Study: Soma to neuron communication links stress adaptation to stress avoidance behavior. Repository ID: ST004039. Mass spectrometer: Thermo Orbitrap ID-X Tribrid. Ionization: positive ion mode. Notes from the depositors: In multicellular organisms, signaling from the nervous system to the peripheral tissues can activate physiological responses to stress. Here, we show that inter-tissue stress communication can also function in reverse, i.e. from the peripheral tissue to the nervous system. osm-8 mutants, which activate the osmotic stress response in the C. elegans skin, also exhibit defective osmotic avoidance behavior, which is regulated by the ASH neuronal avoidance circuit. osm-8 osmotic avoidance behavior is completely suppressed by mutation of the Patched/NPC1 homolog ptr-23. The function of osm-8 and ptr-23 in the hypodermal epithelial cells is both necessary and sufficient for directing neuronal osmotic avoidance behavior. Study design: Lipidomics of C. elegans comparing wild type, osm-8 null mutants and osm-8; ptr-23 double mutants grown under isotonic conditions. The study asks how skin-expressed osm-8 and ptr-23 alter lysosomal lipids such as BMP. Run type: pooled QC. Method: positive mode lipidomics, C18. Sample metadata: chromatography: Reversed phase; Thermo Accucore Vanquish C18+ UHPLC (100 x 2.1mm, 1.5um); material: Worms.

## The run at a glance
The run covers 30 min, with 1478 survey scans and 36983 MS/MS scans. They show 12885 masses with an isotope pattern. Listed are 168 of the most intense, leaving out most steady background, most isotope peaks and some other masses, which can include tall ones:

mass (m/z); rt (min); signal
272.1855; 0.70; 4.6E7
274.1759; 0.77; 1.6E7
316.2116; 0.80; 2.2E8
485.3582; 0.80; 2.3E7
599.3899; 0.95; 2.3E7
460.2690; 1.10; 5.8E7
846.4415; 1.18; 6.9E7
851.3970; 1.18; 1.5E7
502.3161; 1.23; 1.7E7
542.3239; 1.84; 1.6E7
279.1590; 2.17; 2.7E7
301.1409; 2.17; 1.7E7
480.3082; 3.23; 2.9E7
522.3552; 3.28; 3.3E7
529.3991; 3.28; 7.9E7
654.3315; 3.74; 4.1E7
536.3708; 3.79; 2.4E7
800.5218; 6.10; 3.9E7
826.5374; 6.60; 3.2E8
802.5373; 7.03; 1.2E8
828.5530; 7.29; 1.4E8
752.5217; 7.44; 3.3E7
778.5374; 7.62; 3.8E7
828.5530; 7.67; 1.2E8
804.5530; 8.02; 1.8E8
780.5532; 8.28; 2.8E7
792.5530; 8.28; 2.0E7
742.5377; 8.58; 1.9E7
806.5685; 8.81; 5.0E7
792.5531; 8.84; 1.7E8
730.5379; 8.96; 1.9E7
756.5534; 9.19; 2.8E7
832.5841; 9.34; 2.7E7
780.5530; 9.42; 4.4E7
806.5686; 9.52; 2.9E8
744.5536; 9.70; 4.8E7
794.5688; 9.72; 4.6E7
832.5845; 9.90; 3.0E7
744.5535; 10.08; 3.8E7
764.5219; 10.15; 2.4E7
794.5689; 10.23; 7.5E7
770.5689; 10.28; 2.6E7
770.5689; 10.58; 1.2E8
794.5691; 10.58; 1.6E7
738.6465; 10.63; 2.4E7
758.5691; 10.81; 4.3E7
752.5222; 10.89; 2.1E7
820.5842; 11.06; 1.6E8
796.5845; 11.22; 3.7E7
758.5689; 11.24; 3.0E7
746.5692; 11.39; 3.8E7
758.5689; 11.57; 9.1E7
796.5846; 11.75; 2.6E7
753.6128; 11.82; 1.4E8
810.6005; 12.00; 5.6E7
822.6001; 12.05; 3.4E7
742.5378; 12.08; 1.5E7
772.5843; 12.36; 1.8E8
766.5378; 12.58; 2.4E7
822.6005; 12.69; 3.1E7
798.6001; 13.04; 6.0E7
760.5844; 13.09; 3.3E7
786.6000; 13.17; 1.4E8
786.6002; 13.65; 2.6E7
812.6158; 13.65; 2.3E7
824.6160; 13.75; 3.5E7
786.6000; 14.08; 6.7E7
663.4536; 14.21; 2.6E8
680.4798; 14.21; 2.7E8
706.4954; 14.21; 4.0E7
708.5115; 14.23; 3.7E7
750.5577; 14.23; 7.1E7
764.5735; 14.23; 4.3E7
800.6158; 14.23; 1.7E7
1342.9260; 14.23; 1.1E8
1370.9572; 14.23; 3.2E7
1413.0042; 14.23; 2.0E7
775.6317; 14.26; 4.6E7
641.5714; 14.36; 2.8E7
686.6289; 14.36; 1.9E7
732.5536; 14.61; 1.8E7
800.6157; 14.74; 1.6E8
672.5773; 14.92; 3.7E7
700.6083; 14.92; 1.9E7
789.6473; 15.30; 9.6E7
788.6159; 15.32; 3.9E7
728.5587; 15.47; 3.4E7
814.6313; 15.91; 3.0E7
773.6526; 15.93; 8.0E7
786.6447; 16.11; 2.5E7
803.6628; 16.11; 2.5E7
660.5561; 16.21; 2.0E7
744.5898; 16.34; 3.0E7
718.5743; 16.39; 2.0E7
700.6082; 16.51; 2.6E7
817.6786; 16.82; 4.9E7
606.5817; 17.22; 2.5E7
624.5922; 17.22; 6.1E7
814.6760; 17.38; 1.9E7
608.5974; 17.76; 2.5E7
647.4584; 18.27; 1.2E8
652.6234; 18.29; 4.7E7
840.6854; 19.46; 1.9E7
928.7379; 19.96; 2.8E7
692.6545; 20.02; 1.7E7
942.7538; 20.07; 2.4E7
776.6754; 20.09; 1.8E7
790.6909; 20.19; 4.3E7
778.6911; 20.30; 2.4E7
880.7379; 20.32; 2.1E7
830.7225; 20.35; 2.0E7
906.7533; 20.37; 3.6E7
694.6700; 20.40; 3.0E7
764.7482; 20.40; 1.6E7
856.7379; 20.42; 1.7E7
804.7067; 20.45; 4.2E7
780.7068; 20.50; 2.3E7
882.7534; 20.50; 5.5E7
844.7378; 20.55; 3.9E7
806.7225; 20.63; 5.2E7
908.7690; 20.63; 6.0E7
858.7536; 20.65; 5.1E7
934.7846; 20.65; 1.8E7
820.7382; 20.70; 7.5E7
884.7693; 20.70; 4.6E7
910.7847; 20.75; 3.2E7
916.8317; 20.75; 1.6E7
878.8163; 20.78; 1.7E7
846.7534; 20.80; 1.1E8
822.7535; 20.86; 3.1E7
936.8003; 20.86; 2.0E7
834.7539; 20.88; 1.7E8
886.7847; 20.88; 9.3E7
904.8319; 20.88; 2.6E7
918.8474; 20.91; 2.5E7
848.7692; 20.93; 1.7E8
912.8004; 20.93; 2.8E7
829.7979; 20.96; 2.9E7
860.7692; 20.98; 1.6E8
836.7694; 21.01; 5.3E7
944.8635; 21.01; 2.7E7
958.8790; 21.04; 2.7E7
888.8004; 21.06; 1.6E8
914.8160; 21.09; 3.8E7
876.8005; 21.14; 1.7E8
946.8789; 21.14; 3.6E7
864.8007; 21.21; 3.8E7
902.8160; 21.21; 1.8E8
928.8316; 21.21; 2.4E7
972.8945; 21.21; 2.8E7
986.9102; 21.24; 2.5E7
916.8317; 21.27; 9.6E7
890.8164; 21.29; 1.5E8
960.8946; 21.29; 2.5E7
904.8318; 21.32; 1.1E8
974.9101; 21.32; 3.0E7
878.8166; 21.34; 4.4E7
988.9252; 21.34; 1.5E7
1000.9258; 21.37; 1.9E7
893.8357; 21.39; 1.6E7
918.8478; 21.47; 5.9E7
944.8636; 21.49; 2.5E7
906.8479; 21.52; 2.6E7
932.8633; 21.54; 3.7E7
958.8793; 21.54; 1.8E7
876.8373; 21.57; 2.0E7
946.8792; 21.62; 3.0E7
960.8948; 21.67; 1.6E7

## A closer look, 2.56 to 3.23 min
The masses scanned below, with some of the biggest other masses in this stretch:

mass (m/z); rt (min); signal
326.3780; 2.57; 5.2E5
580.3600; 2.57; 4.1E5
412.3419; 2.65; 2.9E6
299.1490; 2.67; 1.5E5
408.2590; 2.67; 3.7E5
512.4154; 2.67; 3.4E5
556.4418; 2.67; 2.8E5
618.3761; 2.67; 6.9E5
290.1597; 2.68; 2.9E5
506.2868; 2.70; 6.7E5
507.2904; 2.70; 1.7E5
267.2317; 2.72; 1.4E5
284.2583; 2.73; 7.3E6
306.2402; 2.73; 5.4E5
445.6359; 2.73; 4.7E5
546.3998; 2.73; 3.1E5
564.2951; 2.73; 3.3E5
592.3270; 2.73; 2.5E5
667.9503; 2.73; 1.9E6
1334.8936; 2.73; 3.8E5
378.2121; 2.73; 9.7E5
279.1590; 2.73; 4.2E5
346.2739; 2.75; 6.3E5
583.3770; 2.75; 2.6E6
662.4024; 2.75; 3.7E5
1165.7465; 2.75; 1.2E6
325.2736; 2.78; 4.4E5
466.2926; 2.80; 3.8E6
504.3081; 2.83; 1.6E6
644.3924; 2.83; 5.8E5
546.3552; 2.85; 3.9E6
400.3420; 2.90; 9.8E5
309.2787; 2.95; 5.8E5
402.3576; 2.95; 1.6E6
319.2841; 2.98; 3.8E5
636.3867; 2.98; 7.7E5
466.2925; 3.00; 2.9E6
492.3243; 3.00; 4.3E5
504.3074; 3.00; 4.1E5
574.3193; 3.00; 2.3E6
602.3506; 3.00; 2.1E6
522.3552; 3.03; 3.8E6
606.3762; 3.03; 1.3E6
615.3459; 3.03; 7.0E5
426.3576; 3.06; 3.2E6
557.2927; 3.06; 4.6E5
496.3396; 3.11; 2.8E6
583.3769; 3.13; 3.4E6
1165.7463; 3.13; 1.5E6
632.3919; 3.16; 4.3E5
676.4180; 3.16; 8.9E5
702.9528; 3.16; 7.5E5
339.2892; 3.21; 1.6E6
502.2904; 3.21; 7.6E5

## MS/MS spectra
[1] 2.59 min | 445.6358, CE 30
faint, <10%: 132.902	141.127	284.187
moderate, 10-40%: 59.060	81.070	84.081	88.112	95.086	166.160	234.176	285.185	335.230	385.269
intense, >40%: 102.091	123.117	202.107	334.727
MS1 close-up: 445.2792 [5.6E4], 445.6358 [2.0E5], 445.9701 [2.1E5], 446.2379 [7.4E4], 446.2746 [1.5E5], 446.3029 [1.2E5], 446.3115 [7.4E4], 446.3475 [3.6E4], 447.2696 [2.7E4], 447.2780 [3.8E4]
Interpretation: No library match. No confident formula. Small ions: 141.127 C9H17O+, 123.117 C9H15+, 102.091 C5H12NO+, 95.086 C7H11+, 88.112 C5H14N+, 84.081 C5H10N+, 81.070 C6H9+, 59.060 C2H7N2+. The spectrum may be mixed.

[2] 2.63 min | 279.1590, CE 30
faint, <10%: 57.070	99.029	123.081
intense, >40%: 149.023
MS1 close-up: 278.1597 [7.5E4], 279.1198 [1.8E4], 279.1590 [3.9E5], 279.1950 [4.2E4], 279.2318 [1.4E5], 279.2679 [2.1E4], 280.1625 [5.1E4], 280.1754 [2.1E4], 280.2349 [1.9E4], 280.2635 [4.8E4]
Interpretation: Ion C16H23O4+, likely [M+H]+ of C16H22O4; structure open.
Annotated peaks: 149.023 C8H5O3+
Structure candidates for C16H22O4 [M+H]+, most likely first: 32% Dibutyl phthalate, CCCCOC(=O)c1ccccc1C(=O)OCCCC; 4% Diisobutyl phthalate, CC(C)COC(=O)c1ccccc1C(=O)OCC(C)C; 64% none of these

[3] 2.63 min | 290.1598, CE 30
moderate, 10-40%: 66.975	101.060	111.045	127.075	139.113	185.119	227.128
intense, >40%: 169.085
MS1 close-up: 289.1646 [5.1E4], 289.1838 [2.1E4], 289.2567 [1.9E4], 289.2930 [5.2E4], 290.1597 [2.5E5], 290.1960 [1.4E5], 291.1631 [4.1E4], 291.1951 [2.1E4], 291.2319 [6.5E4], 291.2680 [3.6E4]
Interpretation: Ion C13H24NO6+, likely [M+NH4]+ of C13H20O6; structure open.
Annotated peaks: 101.060 C5H9O2+; 111.045 C6H7O2+; 127.075 C7H11O2+; 169.085 C9H13O3+; 227.128 C12H19O4+ (loss of CH5NO2)
Structure candidates for C13H20O6 [M+NH4]+, most likely first: 5% 6,8-dioxotridecanedioic acid, O=C(O)CCCCC(=O)CC(=O)CCCCC(=O)O; 3% CCC1CC(=O)OC(C)CC(=O)OC(C)CC(=O)O1; 3% CC(C)(CC(=O)CC(=O)CC(C)(C)C(=O)O)C(=O)O (in silico); 89% none of these

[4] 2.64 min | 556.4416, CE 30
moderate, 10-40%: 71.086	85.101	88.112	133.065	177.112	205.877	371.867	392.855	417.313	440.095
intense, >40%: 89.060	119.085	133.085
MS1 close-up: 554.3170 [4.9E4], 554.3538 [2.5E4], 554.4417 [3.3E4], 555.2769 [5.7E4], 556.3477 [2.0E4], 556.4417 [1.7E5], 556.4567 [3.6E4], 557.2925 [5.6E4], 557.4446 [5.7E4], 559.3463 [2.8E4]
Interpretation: [M+NH4]+ of C28H58O9; probably Octaethylene glycol monododecyl ether, CCCCCCCCCCCCOCCOCCOCCOCCOCCOCCOCCOCCO or a near isomer.
Annotated peaks: 71.086 C5H11+; 85.101 C6H13+; 89.060 C4H9O2+; 119.085 C9H11+; 133.065 C9H9O+; 133.085 C6H13O3+; 177.112 C8H17O4+

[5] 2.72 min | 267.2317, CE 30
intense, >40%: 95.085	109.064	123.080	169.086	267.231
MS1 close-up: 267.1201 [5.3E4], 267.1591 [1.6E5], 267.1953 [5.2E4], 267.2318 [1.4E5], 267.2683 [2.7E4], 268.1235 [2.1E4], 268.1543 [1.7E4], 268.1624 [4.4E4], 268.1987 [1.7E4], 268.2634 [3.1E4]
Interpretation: Composition C17H31O2+; not identified further.
Annotated peaks: 95.085 C7H11+; 109.064 C7H9O+; 123.080 C8H11O+; 267.231 C17H31O2+ (precursor)

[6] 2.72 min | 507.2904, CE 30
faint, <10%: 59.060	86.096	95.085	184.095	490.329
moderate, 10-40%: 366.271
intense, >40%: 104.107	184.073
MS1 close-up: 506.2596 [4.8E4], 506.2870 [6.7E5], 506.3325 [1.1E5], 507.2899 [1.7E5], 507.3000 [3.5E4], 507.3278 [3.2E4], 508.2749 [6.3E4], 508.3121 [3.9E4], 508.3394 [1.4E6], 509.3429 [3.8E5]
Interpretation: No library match. No confident formula. Neutral losses: C2H8NO4P to 366.271. Small ions: 104.107 C5H14NO+, 86.096 C5H12N+. Often a marker: 104.107 (choline); isomers are possible.

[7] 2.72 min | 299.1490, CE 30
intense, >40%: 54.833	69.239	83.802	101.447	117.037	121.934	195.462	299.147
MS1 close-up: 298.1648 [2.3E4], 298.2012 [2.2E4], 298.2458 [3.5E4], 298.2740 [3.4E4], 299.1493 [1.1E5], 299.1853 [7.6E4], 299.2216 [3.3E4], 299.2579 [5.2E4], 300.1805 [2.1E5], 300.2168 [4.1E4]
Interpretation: Tentative composition C15H23O6+. Another ion of the same compound would help confirm this. Much of the strong signal is not assigned to this ion. The spectrum may be mixed.

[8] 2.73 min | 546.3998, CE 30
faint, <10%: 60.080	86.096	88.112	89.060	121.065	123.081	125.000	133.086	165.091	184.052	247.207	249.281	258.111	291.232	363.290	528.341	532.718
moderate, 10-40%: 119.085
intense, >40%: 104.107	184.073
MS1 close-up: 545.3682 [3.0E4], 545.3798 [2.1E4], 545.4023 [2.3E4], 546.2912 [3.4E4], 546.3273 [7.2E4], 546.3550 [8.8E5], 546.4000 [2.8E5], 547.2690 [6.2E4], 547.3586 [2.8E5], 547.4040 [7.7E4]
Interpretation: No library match. No confident formula. Small ions: 119.085 C9H11+, 104.107 C5H14NO+. Often a marker: 104.107 (choline); isomers are possible. The spectrum may be mixed.

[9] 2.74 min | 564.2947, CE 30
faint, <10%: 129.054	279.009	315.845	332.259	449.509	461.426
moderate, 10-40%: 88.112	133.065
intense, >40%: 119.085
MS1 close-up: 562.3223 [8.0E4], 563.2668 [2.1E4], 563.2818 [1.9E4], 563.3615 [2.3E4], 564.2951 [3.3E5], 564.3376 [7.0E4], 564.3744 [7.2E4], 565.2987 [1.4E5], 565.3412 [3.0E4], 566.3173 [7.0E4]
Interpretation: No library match. No confident formula. Small ions: 129.054 C6H9O3+, 119.085 C9H11+, 88.112 C5H14N+.

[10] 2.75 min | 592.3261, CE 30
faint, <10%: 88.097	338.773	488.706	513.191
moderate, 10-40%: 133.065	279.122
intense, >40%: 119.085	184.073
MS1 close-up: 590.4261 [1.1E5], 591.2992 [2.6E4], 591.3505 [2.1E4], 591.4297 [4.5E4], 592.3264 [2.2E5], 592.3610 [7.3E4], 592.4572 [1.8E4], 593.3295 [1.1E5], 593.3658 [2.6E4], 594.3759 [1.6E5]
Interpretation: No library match. Tentative formulas, best first: C35H46NO7+, score 0.34. Small ions: 119.085 C9H11+.

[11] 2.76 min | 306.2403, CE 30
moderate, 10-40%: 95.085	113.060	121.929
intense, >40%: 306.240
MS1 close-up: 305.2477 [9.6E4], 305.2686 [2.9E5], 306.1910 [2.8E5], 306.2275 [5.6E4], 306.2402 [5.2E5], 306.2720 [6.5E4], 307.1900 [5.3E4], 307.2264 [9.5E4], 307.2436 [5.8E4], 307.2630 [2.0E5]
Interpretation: Tentatively the lipid NAE 15:1 (C17H33NO2, [M+Na]+). Another ion of the same compound would help confirm this.
Annotated peaks: 95.085 C7H11+; 113.060 C6H9O2+; 306.240 C17H33NNaO2+ (precursor)

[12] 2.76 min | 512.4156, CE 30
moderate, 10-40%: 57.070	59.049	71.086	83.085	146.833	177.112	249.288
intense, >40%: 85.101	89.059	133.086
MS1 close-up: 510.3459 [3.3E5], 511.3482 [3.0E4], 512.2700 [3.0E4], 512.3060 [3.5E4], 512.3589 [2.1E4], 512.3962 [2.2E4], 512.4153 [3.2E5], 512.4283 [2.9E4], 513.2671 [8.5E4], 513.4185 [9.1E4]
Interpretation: Tentatively Dodecylheptaglycol, CCCCCCCCCCCCOCCOCCOCCOCCOCCOCCOCCO or a related isomer (C26H54O8, [M+NH4]+).
Annotated peaks: 57.070 C4H9+; 59.049 C3H7O+; 71.086 C5H11+; 83.085 C6H11+; 85.101 C6H13+; 89.059 C4H9O2+; 133.086 C6H13O3+; 177.112 C8H17O4+

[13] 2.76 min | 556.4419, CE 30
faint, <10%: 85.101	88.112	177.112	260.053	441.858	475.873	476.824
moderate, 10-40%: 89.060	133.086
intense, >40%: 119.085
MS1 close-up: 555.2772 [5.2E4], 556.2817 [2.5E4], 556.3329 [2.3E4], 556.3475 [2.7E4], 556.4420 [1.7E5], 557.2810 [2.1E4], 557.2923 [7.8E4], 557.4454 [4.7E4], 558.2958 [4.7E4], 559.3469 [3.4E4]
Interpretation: [M+NH4]+ of C28H58O9; probably Octaethylene glycol monododecyl ether, CCCCCCCCCCCCOCCOCCOCCOCCOCCOCCOCCOCCO or a near isomer.
Annotated peaks: 85.101 C6H13+; 89.060 C4H9O2+; 119.085 C9H11+; 133.086 C6H13O3+; 177.112 C8H17O4+

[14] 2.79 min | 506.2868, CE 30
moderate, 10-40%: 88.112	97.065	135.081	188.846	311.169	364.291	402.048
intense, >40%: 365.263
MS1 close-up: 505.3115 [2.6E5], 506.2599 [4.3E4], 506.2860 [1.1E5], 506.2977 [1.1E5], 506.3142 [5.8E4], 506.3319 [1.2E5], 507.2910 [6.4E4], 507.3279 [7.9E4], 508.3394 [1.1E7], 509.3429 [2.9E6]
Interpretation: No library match. No confident formula. Small ions: 135.081 C9H11O+, 97.065 C6H9O+, 88.112 C5H14N+. The spectrum may be mixed.

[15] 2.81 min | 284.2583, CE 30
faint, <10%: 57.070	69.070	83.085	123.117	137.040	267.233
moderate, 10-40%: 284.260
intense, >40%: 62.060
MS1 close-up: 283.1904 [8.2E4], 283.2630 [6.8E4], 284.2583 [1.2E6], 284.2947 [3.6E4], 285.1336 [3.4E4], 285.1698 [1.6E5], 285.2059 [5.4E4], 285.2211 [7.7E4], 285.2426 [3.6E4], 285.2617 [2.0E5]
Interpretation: Appears at about the same time as scan 11, and together they fit one molecule, C17H33NO2, as [M+Na]+ there and [M+H]+ here. N-acylethanolamine; NAE 15:1; C17H33NO2; [M+H]+. The chain is known only by its carbons and double bonds.
Annotated peaks: 57.070 C4H9+; 62.060 C2H8NO+; 69.070 C5H9+; 83.085 C6H11+; 123.117 C9H15+; 284.260 C17H34NO2+ (precursor)

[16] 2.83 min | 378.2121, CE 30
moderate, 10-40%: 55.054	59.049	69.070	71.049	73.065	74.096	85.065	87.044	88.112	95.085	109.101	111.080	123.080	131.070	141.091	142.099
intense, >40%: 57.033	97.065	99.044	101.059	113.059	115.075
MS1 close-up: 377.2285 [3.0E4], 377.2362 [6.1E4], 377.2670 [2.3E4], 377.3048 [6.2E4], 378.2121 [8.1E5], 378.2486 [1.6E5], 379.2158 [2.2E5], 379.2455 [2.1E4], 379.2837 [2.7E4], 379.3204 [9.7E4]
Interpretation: Composition C17H32NO8+; not identified further.
Annotated peaks: 55.054 C4H7+; 57.033 C3H5O+; 59.049 C3H7O+; 69.070 C5H9+; 71.049 C4H7O+; 73.065 C4H9O+; 85.065 C5H9O+; 87.044 C4H7O2+; 95.085 C7H11+; 97.065 C6H9O+; 99.044 C5H7O2+; 101.059 C5H9O2+; 109.101 C8H13+; 111.080 C7H11O+; 113.059 C6H9O2+; 115.075 C6H11O2+; 123.080 C8H11O+; 131.070 C6H11O3+; 141.091 C8H13O2+

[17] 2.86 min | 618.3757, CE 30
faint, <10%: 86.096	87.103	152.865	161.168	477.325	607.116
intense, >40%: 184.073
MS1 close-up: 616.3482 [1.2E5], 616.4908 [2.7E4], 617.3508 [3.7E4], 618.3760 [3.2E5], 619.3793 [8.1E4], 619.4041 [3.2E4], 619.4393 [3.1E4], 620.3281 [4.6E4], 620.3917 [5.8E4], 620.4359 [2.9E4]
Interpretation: Tentative composition C31H57NO9P+. Another ion of the same compound would help confirm this.
Annotated peaks: 184.073 C5H15NO4P+

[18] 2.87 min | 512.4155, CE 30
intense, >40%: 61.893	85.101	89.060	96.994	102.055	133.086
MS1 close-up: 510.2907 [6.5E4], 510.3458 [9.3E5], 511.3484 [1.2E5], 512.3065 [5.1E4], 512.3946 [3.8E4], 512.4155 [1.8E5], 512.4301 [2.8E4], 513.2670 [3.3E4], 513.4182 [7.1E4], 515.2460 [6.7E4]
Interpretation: Tentative composition C26H58NO8+.
Annotated peaks: 85.101 C6H13+; 89.060 C4H9O2+; 133.086 C6H13O3+

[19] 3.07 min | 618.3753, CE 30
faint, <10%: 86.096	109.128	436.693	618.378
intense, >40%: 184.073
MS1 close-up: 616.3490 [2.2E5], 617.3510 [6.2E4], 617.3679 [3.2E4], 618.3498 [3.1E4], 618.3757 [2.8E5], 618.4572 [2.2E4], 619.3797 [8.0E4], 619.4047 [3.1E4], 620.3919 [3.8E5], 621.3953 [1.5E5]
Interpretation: Tentative composition C31H57NO9P+.
Annotated peaks: 184.073 C5H15NO4P+; 618.378 C31H57NO9P+ (precursor)

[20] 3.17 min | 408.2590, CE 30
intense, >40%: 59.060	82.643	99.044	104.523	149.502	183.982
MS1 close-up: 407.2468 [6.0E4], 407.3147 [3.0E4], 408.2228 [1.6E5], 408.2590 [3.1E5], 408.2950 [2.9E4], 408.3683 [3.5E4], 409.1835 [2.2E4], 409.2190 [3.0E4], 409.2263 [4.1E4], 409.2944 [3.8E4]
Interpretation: Tentative composition C19H38NO8+. Another ion of the same compound would help confirm this. Much of the strong signal is not assigned to this ion.

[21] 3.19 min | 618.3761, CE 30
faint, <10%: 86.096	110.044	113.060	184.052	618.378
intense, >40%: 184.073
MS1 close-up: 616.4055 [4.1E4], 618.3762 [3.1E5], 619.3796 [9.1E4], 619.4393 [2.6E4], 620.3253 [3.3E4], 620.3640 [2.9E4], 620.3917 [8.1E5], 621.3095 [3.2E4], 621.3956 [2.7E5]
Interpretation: Tentative composition C31H57NO9P+.
Annotated peaks: 184.073 C5H15NO4P+; 618.378 C31H57NO9P+ (precursor)

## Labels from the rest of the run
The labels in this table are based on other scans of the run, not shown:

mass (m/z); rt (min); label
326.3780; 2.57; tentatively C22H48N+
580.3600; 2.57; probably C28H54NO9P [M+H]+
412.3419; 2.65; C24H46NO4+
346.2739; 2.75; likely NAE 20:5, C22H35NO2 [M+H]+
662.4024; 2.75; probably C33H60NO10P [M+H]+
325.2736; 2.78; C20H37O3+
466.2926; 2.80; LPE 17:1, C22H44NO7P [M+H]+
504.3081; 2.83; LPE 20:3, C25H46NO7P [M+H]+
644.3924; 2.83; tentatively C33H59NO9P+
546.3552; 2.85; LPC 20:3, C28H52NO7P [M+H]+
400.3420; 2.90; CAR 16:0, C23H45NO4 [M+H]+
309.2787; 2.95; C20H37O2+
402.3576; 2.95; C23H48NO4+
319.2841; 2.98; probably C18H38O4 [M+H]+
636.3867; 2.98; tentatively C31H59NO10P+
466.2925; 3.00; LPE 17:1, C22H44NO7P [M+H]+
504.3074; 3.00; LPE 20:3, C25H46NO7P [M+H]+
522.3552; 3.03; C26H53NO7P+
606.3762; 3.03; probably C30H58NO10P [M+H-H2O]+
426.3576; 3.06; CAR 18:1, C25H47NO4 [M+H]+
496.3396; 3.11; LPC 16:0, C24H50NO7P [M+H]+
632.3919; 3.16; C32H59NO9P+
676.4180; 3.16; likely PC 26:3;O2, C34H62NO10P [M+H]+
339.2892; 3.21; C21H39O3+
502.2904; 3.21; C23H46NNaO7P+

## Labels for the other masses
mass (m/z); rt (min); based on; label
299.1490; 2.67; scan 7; tentatively C15H23O6+ (the spectrum may be mixed)
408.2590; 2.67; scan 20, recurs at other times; tentatively C19H38NO8+ (the spectrum may be mixed) (perhaps background, or a peak's tail)
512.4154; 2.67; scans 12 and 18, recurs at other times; tentatively Dodecylheptaglycol or an isomer, C26H54O8 [M+NH4]+, usually a lab contaminant (perhaps background, or a peak's tail)
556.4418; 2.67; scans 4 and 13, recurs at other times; likely Octaethylene glycol monododecyl ether or an isomer, C28H58O9 [M+NH4]+, usually a lab contaminant (perhaps background, or a peak's tail)
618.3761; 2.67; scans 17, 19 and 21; tentatively C31H57NO9P+
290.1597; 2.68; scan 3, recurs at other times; probably C13H20O6 [M+NH4]+ (perhaps background, or a peak's tail)
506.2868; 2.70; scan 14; unknown
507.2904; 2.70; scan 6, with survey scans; probably an isotope peak of 506.2868
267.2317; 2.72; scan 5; C17H31O2+
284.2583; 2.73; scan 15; NAE 15:1, C17H33NO2 [M+H]+
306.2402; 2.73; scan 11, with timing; probably [M+Na]+ of the molecule that gives 284.2583 (NAE 15:1)
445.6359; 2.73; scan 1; unknown
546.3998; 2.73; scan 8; unknown
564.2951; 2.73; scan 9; unknown
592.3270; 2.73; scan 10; unknown
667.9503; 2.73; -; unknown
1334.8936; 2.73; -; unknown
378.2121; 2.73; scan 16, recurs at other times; C17H32NO8+ (perhaps background, or a peak's tail)
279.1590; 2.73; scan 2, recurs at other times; probably C16H22O4 [M+H]+ (perhaps background, or a peak's tail)
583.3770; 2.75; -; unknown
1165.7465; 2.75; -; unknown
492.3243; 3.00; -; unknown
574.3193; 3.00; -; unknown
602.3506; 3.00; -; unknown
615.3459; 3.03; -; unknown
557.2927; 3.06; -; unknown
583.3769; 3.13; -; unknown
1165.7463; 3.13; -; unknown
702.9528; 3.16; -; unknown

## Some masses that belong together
- At 2.73 min, 2 masses probably come from one molecule, NAE 15:1 (C17H33NO2): 284.2583 [M+H]+ and 306.2402 [M+Na]+.